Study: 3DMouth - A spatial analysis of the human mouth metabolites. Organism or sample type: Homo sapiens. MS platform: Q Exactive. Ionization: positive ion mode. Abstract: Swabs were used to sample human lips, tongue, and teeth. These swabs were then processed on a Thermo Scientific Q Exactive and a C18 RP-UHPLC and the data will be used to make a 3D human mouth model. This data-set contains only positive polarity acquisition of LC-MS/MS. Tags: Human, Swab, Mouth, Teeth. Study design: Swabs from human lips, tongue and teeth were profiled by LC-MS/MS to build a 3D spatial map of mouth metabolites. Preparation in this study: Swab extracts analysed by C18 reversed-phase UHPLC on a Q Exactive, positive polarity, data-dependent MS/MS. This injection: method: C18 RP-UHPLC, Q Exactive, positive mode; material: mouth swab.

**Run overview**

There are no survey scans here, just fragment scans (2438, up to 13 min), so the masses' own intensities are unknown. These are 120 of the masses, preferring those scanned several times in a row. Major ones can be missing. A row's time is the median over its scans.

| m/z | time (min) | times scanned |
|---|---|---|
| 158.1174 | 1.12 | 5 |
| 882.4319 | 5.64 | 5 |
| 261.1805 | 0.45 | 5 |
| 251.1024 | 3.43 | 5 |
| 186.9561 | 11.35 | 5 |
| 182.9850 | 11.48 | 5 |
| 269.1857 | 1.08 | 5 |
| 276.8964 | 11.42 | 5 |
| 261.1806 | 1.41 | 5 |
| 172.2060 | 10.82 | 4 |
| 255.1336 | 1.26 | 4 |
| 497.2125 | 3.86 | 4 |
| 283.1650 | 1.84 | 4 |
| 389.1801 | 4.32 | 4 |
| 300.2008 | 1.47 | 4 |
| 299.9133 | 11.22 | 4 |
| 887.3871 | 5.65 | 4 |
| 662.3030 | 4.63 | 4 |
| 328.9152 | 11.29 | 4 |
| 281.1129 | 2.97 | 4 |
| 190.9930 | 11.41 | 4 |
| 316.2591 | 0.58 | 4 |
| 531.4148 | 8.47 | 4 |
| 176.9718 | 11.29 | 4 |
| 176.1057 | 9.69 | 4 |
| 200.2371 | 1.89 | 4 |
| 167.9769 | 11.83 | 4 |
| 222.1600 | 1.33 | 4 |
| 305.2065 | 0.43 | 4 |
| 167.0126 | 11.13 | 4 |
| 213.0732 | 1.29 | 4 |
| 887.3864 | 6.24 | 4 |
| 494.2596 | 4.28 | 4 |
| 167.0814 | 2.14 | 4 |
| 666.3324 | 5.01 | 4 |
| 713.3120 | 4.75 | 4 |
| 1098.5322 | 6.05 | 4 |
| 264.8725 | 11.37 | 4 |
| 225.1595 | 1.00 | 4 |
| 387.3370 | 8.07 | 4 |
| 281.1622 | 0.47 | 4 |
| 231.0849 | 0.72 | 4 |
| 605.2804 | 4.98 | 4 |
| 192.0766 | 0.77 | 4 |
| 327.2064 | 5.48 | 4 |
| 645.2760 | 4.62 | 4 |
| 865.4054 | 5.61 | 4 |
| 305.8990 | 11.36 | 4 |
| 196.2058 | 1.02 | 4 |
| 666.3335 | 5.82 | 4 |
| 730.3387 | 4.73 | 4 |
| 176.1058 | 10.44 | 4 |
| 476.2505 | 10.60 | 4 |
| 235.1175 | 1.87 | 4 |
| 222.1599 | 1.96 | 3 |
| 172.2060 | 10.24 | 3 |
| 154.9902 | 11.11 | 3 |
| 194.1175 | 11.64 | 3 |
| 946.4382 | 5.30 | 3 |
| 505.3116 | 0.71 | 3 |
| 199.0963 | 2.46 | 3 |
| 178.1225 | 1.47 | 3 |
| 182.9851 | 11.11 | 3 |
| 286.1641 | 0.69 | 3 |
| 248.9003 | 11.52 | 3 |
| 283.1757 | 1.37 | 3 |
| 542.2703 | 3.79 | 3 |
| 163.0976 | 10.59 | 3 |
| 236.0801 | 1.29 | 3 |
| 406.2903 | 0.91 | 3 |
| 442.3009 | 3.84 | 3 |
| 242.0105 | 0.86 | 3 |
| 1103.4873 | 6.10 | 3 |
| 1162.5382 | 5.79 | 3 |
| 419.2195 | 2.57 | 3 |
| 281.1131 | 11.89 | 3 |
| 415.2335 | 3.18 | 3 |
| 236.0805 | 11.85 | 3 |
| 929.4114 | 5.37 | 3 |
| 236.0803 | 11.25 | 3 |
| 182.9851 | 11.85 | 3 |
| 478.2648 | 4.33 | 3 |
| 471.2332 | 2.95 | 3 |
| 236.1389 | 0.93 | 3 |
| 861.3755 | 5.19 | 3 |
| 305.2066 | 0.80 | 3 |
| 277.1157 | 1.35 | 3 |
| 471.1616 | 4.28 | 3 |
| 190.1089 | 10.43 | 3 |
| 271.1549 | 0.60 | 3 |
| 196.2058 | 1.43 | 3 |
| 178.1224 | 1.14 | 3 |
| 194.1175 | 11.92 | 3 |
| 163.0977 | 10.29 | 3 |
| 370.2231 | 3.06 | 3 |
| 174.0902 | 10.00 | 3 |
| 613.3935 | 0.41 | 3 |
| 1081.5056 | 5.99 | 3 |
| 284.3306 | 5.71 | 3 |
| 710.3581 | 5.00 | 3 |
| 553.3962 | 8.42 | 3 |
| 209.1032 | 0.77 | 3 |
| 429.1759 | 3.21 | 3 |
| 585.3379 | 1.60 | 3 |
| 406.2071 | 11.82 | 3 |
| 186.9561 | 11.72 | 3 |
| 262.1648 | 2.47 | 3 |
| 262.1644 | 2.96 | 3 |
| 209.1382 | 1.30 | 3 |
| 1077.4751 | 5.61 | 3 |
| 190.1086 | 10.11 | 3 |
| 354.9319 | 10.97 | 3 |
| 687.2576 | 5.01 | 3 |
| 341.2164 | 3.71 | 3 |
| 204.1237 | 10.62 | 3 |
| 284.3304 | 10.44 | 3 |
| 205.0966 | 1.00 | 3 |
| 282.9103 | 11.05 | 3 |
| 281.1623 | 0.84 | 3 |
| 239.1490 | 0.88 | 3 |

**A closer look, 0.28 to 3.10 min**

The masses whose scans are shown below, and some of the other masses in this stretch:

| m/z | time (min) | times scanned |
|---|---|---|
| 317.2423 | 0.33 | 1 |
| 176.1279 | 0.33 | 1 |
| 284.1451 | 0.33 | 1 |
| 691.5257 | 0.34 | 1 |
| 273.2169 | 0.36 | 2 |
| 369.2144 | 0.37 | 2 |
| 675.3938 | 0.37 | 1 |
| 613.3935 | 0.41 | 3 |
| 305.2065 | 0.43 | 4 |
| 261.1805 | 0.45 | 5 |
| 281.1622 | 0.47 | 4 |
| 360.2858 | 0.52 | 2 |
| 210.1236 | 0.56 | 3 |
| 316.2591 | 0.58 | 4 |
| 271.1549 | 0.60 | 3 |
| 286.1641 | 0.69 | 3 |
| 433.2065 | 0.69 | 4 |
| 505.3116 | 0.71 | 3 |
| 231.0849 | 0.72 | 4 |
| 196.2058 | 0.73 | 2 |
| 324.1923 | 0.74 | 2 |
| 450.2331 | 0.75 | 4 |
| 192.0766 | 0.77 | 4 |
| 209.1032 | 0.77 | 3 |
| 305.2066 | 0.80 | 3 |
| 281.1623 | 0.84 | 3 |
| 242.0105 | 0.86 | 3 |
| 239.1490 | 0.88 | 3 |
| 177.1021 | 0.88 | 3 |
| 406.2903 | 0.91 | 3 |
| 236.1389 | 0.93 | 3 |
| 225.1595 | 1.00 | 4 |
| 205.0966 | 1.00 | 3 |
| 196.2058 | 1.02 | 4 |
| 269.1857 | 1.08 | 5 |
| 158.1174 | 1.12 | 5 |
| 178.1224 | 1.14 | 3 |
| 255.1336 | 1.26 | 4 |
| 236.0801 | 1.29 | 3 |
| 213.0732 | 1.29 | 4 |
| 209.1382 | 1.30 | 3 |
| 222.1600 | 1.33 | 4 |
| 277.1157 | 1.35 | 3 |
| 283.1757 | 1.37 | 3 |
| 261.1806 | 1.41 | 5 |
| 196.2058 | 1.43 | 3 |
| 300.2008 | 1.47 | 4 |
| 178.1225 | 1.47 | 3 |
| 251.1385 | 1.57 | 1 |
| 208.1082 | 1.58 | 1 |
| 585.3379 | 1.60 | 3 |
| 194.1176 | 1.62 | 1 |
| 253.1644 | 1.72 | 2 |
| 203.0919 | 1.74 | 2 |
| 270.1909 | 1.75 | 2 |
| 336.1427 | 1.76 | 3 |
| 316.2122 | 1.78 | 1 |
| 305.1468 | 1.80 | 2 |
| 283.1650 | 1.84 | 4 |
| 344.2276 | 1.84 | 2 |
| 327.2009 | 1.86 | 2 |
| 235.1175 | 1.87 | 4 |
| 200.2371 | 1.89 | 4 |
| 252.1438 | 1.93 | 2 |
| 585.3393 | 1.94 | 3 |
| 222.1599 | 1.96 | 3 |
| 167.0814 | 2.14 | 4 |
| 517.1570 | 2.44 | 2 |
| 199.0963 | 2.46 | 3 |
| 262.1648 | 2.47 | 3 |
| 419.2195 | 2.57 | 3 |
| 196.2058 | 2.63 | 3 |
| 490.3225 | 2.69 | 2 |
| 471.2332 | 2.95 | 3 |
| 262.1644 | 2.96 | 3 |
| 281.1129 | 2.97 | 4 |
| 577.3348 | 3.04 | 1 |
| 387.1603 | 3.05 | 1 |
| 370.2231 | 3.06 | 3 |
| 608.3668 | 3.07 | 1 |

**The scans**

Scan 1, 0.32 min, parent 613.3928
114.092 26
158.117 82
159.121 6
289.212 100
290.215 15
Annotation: No annotation.

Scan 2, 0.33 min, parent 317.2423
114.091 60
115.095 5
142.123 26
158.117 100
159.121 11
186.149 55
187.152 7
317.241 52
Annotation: Candidate ion formulas, none certain: C16H33N2O4+, score 0.35.

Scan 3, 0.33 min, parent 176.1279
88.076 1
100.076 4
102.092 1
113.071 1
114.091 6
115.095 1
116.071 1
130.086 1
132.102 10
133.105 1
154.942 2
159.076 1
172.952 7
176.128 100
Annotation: Ion C8H18NO3+, likely [M+H]+ of C8H17NO3; structure open.
Peaks:
  m/z 176.128 precursor
  m/z 132.102 C6H14NO2+
  m/z 130.086 C6H12NO2+
  m/z 116.071 C5H10NO2+
  m/z 114.091 C6H12NO+
  m/z 102.092 C5H12NO+
  m/z 100.076 C5H10NO+
  m/z 88.076 C4H10NO+
Chance of each structure for C8H18NO3 [M]+:
  2-[4-(2-hydroxyethyl)morpholin-4-ium-4-yl]ethanol, OCC[N+]1(CCO)CCOCC1 (0.10)
  not listed (0.90)

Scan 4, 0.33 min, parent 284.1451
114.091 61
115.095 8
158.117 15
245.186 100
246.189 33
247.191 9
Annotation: Ion formula probably C12H23NNaO5+. This ion alone may not settle the call. Some main peaks are unassigned, so the spectrum may be mixed.

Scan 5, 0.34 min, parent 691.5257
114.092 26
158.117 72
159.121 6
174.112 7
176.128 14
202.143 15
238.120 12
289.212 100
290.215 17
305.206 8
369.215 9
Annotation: Likely inorganic or metal-containing ion. This scan alone may not settle the call.

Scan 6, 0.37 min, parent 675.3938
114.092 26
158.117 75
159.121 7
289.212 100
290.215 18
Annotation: Unknown.

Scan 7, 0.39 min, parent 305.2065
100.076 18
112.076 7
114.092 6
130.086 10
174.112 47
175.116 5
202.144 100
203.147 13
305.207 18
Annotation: Candidate ion formulas, none certain: C14H29N2O5+, score 0.48.

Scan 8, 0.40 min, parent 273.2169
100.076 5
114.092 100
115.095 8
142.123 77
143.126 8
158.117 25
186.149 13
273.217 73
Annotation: Candidate ion formulas, none certain: C14H29N2O3+, score 0.63. The first would be C14H28N2O3 as [M+H]+. Assuming C14H29N2O3+: fragments: 186.149 C10H20NO2+, 158.117 C8H16NO2+, 142.123 C8H16NO+, 114.092 C6H12NO+, 100.076 C5H10NO+.

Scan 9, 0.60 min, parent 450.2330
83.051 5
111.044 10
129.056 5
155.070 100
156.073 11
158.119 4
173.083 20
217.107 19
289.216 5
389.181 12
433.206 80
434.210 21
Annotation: Likely 1,4,7,14,17,20-hexaoxacyclohexacosane-8,13,21,26-tetrone, O=C1CCCCC(=O)OCCOCCOC(=O)CCCCC(=O)OCCOCCO1 (C20H32O10, [M+NH4]+). Likely class: Carboxylic acids and derivatives.
Peaks:
  m/z 433.206 C20H33O10+
  m/z 389.181 C18H29O9+
  m/z 289.216 C19H29O2+
  m/z 217.107 C10H17O5+
  m/z 158.119 C8H16NO2+
  m/z 129.056 C6H9O3+
  m/z 111.044 C6H7O2+
  m/z 83.051 C5H7O+
Chance of each structure for C20H32O10 [M+NH4]+:
  1,4,7,14,17,20-hexaoxacyclohexacosane-8,13,21,26-tetrone, O=C1CCCCC(=O)OCCOCCOC(=O)CCCCC(=O)OCCOCCO1 (0.74)
  not listed (0.26)

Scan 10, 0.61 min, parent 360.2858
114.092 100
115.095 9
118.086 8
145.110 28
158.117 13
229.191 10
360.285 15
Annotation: Ion formula probably C18H38N3O4+.
Peaks:
  m/z 360.285 precursor
  m/z 229.191 C12H25N2O2+
  m/z 158.117 C8H16NO2+
  m/z 118.086 C5H12NO2+
  m/z 114.092 C6H12NO+

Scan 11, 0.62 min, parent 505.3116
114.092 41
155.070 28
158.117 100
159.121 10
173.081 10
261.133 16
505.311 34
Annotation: Ion formula probably C24H45N2O9+.
Peaks:
  m/z 505.311 precursor
  m/z 261.133 C12H21O6+
  m/z 173.081 C8H13O4+
  m/z 158.117 C8H16NO2+
  m/z 114.092 C6H12NO+

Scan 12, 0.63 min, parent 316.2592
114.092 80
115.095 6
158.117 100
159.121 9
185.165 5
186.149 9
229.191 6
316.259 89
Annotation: Candidate ion formulas, none certain: C16H34N3O3+, score 0.51. The first would be C16H33N3O3 as [M+H]+. Assuming C16H34N3O3+: assigned product ions: 229.191 C12H25N2O2+, 186.149 C10H20NO2+, 185.165 C10H21N2O+, 158.117 C8H16NO2+, 114.092 C6H12NO+.

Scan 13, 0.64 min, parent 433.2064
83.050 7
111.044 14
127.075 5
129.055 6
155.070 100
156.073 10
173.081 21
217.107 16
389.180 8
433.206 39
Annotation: [M+H]+ of C20H32O10; best candidate, uncertain: 1,4,7,14,17,20-hexaoxacyclohexacosane-8,13,21,26-tetrone, O=C1CCCCC(=O)OCCOCCOC(=O)CCCCC(=O)OCCOCCO1.
Peaks:
  m/z 433.206 precursor
  m/z 389.180 C18H29O9+
  m/z 217.107 C10H17O5+
  m/z 173.081 C8H13O4+
  m/z 129.055 C6H9O3+
  m/z 127.075 C7H11O2+
  m/z 111.044 C6H7O2+
  m/z 83.050 C5H7O+
Chance of each structure for C20H32O10 [M+H]+:
  1,4,7,14,17,20-hexaoxacyclohexacosane-8,13,21,26-tetrone, O=C1CCCCC(=O)OCCOCCOC(=O)CCCCC(=O)OCCOCCO1 (0.67)
  not listed (0.33)

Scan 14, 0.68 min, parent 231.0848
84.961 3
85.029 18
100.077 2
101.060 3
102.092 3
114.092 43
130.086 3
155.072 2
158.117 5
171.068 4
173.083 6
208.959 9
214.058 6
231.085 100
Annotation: Ion C9H12N4NaO2+, likely [M+Na]+ of C9H12N4O2; structure open. This scan alone may not settle the call.
Peaks:
  m/z 231.085 precursor
  m/z 214.058 C9H9N3NaO2+
  m/z 173.083 C9H9N4+
  m/z 171.068 C9H7N4+
  m/z 114.092 C6H12NO+
  m/z 101.060 C5H9O2+
  m/z 100.077 C5H10NO+
  m/z 85.029 C4H5O2+

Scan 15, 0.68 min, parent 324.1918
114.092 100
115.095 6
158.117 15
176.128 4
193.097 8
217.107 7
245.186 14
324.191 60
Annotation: Ion C16H26N3O4+, likely [M+H]+ of C16H25N3O4; structure open.
Peaks:
  m/z 324.191 precursor
  m/z 193.097 C10H13N2O2+
  m/z 176.128 C8H18NO3+
  m/z 158.117 C8H16NO2+
  m/z 114.092 C6H12NO+

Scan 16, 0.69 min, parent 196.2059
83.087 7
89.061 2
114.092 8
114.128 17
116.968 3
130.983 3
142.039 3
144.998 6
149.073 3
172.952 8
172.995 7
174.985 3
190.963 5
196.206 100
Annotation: [M+H]+ of C13H25N; probably N,N-Dicyclohexylmethylamine, CN(C1CCCCC1)C1CCCCC1 or a near isomer.

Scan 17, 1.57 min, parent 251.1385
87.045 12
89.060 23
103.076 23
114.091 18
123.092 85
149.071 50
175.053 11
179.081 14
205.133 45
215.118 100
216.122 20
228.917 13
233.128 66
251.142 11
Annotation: Ion C13H19N2O3+, likely [M+H]+ of C13H18N2O3; structure open.
Peaks:
  m/z 251.142 precursor
  m/z 233.128 C13H17N2O2+
  m/z 215.118 C13H15N2O+
  m/z 205.133 C12H17N2O+
  m/z 179.081 C9H11N2O2+
  m/z 149.071 C8H9N2O+
  m/z 123.092 C7H11N2+
  m/z 114.091 C6H12NO+
  m/z 103.076 C5H11O2+
  m/z 87.045 C4H7O2+

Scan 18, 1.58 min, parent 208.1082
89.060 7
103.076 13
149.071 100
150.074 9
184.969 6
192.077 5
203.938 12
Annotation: Ion C10H14N3O2+, likely [M+H]+ of C10H13N3O2; structure open.
Peaks:
  m/z 192.077 C9H10N3O2+
  m/z 149.071 C8H9N2O+
  m/z 103.076 C5H11O2+

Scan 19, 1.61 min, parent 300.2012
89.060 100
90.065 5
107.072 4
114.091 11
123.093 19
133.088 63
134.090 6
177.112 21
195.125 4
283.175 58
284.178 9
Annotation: C12H26O7, seen as [M+NH4]+; assigned to Hexaethylene glycol, OCCOCCOCCOCCOCCOCCO.
Peaks:
  m/z 283.175 C12H27O7+
  m/z 133.088 C6H13O3+ from *CCOCCOCCO
  m/z 107.072 C4H11O3+ from *OCCOCCO
  m/z 89.060 C4H9O2+ from *CCOCCO
Chance of each structure for C12H26O7 [M+NH4]+:
  Hexaethylene glycol, OCCOCCOCCOCCOCCOCCO (0.92)
  not listed (0.08)

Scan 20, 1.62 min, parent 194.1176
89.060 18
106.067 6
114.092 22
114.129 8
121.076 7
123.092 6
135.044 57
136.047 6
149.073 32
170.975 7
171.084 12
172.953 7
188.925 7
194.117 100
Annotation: Ion formula C11H16NO2+; adduct and structure open.
Peaks:
  m/z 194.117 precursor
  m/z 135.044 C8H7O2+
  m/z 114.092 C6H12NO+
  m/z 106.067 C7H8N+

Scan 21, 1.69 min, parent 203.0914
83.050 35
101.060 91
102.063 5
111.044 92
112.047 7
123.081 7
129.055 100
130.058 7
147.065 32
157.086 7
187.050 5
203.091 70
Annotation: Ion C9H15O5+, likely [M+H]+ of C9H14O5; structure open.
Peaks:
  m/z 203.091 precursor
  m/z 157.086 C8H13O3+
  m/z 147.065 C6H11O4+
  m/z 129.055 C6H9O3+
  m/z 123.081 C8H11O+
  m/z 111.044 C6H7O2+
  m/z 101.060 C5H9O2+
  m/z 83.050 C5H7O+
Chance of each structure:
  6-(2,3-dihydroxypropoxy)-6-oxohexanoic acid, O=C(O)CCCCC(=O)OCC(O)CO as [M+H-H2O]+ (0.09)
  6-(oxiran-2-ylmethoxy)-6-oxohexanoic acid, O=C(O)CCCCC(=O)OCC1CO1 as [M+H]+ (0.03)
  O=C1CCCCC(=O)OCC(O)CO1 as [M+H]+ (in silico) (0.03)
  not listed (0.85)

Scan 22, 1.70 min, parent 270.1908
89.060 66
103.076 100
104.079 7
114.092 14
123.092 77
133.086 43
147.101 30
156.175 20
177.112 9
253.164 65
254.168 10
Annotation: C11H24O6, seen as [M+NH4]+; assigned to 2,5,8,11,14-Pentaoxahexadecan-16-ol, COCCOCCOCCOCCOCCO.
Peaks:
  m/z 253.164 C11H25O6+
  m/z 177.112 C8H17O4+
  m/z 156.175 C10H22N+
  m/z 147.101 C7H15O3+ from *CCOCCOCCOC
  m/z 133.086 C6H13O3+
  m/z 103.076 C5H11O2+ from *CCOCCOC
  m/z 89.060 C4H9O2+
Chance of each structure for C11H24O6 [M+NH4]+:
  2,5,8,11,14-Pentaoxahexadecan-16-ol, COCCOCCOCCOCCOCCO (0.91)
  not listed (0.09)

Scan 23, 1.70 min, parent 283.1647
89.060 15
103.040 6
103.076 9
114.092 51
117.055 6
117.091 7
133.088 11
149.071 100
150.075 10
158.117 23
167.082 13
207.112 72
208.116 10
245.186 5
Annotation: Ion C14H23N2O4+, likely [M+H]+ of C14H22N2O4; structure open.
Peaks:
  m/z 207.112 C11H15N2O2+
  m/z 167.082 C8H11N2O2+
  m/z 158.117 C8H16NO2+
  m/z 149.071 C8H9N2O+
  m/z 117.091 C6H13O2+
  m/z 117.055 C5H9O3+
  m/z 114.092 C6H12NO+
  m/z 103.076 C5H11O2+
  m/z 103.040 C4H7O3+

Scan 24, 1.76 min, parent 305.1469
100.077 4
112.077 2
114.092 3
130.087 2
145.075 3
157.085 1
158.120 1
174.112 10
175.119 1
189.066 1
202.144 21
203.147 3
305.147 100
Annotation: Appears at about the same time as scan 23, and together they fit one molecule, C14H22N2O4, as [M+H]+ there and [M+Na]+ here. So this ion is probably C14H22N2NaO4+.
Peaks:
  m/z 305.147 precursor
  m/z 202.144 C10H20NO3+
  m/z 174.112 C8H16NO3+
  m/z 158.120 C8H16NO2+
  m/z 130.087 C6H12NO2+
  m/z 114.092 C6H12NO+
  m/z 112.077 C6H10NO+
  m/z 100.077 C5H10NO+

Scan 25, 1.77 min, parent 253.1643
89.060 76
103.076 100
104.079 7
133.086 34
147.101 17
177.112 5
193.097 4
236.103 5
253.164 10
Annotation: Elutes with scan 22, and together they fit one molecule, C11H24O6, as [M+NH4]+ there and [M+H]+ here. So this ion is probably C11H25O6+.
Peaks:
  m/z 253.164 precursor
  m/z 177.112 C8H17O4+
  m/z 147.101 C7H15O3+
  m/z 133.086 C6H13O3+
  m/z 103.076 C5H11O2+
  m/z 89.060 C4H9O2+

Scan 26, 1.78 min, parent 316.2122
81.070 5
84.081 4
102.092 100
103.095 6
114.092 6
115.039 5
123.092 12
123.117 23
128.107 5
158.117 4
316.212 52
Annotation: Ion C16H30NO5+, likely [M+H]+ of C16H29NO5; structure open. Likely class: Fatty Acyls.
Peaks:
  m/z 316.212 precursor
  m/z 158.117 C8H16NO2+
  m/z 128.107 C7H14NO+
  m/z 123.117 C9H15+
  m/z 115.039 C5H7O3+
  m/z 114.092 C6H12NO+
  m/z 102.092 C5H12NO+
  m/z 84.081 C5H10N+
  m/z 81.070 C6H9+
Chance of each structure for C16H29NO5 [M+H]+:
  COC(=O)CCC(=O)OCCN1C(C)(C)CC(O)CC1(C)C (0.11)
  CC1(C)CC(OC(=O)CCCC(=O)O)CC(C)(C)N1CCO (in silico) (0.03)
  COC(=O)CCC(=O)OC1CC(C)(C)N(CCO)C(C)(C)C1 (in silico) (0.03)
  not listed (0.83)

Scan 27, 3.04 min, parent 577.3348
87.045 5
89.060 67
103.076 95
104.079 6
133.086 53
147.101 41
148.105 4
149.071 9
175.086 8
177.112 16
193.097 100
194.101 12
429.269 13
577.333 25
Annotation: By mass alone: 89.060 C4H9O2+, 87.045 C4H7O2+. Often a marker: 89.060 (polyethylene glycol unit); isomers are possible.

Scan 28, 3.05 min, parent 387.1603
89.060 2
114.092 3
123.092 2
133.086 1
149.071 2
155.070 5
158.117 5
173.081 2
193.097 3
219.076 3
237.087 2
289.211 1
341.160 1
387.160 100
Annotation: By mass alone: 89.060 C4H9O2+. Often a marker: 89.060 (polyethylene glycol unit); isomers are possible. Candidate ion formulas, none certain: C17H27N2O6S+, score 0.08.

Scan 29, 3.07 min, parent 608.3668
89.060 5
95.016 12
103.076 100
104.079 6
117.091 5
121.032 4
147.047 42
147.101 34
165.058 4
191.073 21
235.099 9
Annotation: Ion formula probably C26H58NO12S+.
Peaks:
  m/z 191.073 C8H15O3S+
  m/z 165.058 C6H13O3S+
  m/z 147.101 C7H15O3+
  m/z 147.047 C6H11O2S+
  m/z 121.032 C4H9O2S+
  m/z 117.091 C6H13O2+
  m/z 103.076 C5H11O2+
  m/z 95.016 C2H7O2S+
  m/z 89.060 C4H9O2+

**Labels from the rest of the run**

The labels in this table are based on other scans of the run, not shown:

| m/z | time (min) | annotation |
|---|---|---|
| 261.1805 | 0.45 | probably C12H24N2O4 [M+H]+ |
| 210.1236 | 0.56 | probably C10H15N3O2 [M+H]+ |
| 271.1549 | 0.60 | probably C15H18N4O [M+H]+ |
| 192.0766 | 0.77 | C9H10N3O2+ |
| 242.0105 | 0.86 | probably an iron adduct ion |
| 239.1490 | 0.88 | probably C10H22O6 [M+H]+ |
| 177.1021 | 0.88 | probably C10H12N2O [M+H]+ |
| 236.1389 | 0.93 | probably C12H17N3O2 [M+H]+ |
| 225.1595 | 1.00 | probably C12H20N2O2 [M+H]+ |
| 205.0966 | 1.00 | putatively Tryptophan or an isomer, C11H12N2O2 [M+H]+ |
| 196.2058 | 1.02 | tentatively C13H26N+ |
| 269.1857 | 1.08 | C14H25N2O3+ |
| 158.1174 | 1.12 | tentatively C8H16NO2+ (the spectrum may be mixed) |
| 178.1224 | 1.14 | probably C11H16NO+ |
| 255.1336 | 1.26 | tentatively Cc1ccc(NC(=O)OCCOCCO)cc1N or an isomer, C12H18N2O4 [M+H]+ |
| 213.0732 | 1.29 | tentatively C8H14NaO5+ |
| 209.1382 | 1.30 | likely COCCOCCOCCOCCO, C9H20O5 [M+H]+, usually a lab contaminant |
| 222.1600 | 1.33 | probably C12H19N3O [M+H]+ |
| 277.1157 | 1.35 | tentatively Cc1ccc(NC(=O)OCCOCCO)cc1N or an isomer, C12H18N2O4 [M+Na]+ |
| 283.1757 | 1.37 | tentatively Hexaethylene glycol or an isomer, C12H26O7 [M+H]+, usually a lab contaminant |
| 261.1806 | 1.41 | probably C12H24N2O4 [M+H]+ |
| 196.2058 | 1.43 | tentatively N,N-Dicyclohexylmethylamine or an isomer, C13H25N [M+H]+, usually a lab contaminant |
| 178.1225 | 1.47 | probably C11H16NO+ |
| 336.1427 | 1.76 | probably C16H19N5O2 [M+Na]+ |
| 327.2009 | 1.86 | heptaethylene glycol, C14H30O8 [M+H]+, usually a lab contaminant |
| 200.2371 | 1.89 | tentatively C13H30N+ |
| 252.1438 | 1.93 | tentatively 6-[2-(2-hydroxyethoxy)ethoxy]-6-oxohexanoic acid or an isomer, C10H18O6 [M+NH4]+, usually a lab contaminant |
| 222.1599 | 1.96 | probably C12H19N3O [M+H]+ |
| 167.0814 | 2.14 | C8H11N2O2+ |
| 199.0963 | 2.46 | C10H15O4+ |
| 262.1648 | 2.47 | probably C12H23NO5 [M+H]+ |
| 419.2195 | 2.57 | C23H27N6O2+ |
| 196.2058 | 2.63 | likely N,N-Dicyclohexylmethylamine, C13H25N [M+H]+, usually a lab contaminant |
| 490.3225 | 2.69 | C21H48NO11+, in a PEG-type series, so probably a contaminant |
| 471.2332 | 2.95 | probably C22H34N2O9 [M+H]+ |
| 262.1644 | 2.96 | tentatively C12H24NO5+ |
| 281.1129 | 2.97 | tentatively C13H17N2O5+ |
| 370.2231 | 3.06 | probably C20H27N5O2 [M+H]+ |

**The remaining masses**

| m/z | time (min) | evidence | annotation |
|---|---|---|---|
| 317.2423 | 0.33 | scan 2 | unknown |
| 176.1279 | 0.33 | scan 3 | probably C8H17NO3 [M+H]+ |
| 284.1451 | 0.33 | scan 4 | tentatively C12H23NNaO5+ (the spectrum may be mixed) |
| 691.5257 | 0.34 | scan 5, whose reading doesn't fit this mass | unknown |
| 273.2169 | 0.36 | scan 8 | unknown |
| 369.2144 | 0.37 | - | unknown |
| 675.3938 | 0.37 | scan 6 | unknown |
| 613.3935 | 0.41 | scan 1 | unknown |
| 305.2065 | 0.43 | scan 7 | unknown |
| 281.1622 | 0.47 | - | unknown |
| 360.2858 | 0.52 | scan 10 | tentatively C18H38N3O4+ |
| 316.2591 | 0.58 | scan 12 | unknown |
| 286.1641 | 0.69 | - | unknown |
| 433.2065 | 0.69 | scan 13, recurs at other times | tentatively 1,4,7,14,17,20-hexaoxacyclohexacosane-8,13,21,26-tetrone, C20H32O10 [M+H]+, usually a lab contaminant (perhaps background, or a peak's tail) |
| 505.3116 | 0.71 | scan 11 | tentatively C24H45N2O9+ |
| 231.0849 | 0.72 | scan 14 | probably C9H12N4O2 [M+Na]+ |
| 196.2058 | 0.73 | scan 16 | likely N,N-Dicyclohexylmethylamine or an isomer, C13H25N [M+H]+, usually a lab contaminant |
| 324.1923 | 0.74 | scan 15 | probably C16H25N3O4 [M+H]+ |
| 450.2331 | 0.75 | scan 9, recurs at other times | likely 1,4,7,14,17,20-hexaoxacyclohexacosane-8,13,21,26-tetrone, C20H32O10 [M+NH4]+, usually a lab contaminant (perhaps background, or a peak's tail) |
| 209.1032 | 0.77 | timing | probably [M+H]+ of the molecule that gives 231.0849 (C9H12N4O2) |
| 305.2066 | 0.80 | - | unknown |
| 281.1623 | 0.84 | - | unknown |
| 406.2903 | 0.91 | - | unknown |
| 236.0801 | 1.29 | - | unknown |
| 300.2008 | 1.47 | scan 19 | Hexaethylene glycol, C12H26O7 [M+NH4]+, usually a lab contaminant |
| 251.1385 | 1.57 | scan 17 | probably C13H18N2O3 [M+H]+ |
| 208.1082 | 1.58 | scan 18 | probably C10H13N3O2 [M+H]+ |
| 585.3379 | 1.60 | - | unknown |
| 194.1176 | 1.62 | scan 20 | C11H16NO2+ |
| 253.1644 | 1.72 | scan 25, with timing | probably [M+H]+ of the molecule that gives 270.1909 (2,5,8,11,14-Pentaoxahexadecan-16-ol), usually a lab contaminant |
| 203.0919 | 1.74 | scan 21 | probably C9H14O5 [M+H]+ |
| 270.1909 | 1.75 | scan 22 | 2,5,8,11,14-Pentaoxahexadecan-16-ol, C11H24O6 [M+NH4]+, usually a lab contaminant |
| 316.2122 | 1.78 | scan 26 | probably C16H29NO5 [M+H]+ |
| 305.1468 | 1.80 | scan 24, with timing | probably [M+Na]+ of the molecule that gives 283.1650 (C14H22N2O4) |
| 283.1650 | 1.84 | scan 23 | probably C14H22N2O4 [M+H]+ |
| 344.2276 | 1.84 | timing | probably [M+NH4]+ of the molecule that gives 327.2009 (heptaethylene glycol), usually a lab contaminant |
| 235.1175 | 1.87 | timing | probably [M+H]+ of the molecule that gives 252.1438 (C10H18O6), usually a lab contaminant |
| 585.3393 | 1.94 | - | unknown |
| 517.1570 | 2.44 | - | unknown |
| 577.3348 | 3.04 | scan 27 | unknown |
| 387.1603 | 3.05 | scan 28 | unknown |
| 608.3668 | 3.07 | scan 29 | tentatively C26H58NO12S+, in a PEG-type series, so probably a contaminant |

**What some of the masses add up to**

- At 0.72 min, 2 masses probably come from one molecule, C9H12N4O2: 231.0849 [M+Na]+ and 209.1032 [M+H]+.
- At 1.75 min, 2 masses probably come from one molecule, 2,5,8,11,14-Pentaoxahexadecan-16-ol (C11H24O6), usually a lab contaminant: 270.1909 [M+NH4]+ and 253.1644 [M+H]+.
- At 1.84 min, 2 masses probably come from one molecule, C14H22N2O4: 283.1650 [M+H]+ and 305.1468 [M+Na]+.
- At 1.86 min, 2 masses probably come from one molecule, heptaethylene glycol (C14H30O8), usually a lab contaminant: 327.2009 [M+H]+ and 344.2276 [M+NH4]+.
- At 1.93 min, 2 masses probably come from one molecule, tentatively 6-[2-(2-hydroxyethoxy)ethoxy]-6-oxohexanoic acid or an isomer (C10H18O6), usually a lab contaminant: 252.1438 [M+NH4]+ and 235.1175 [M+H]+.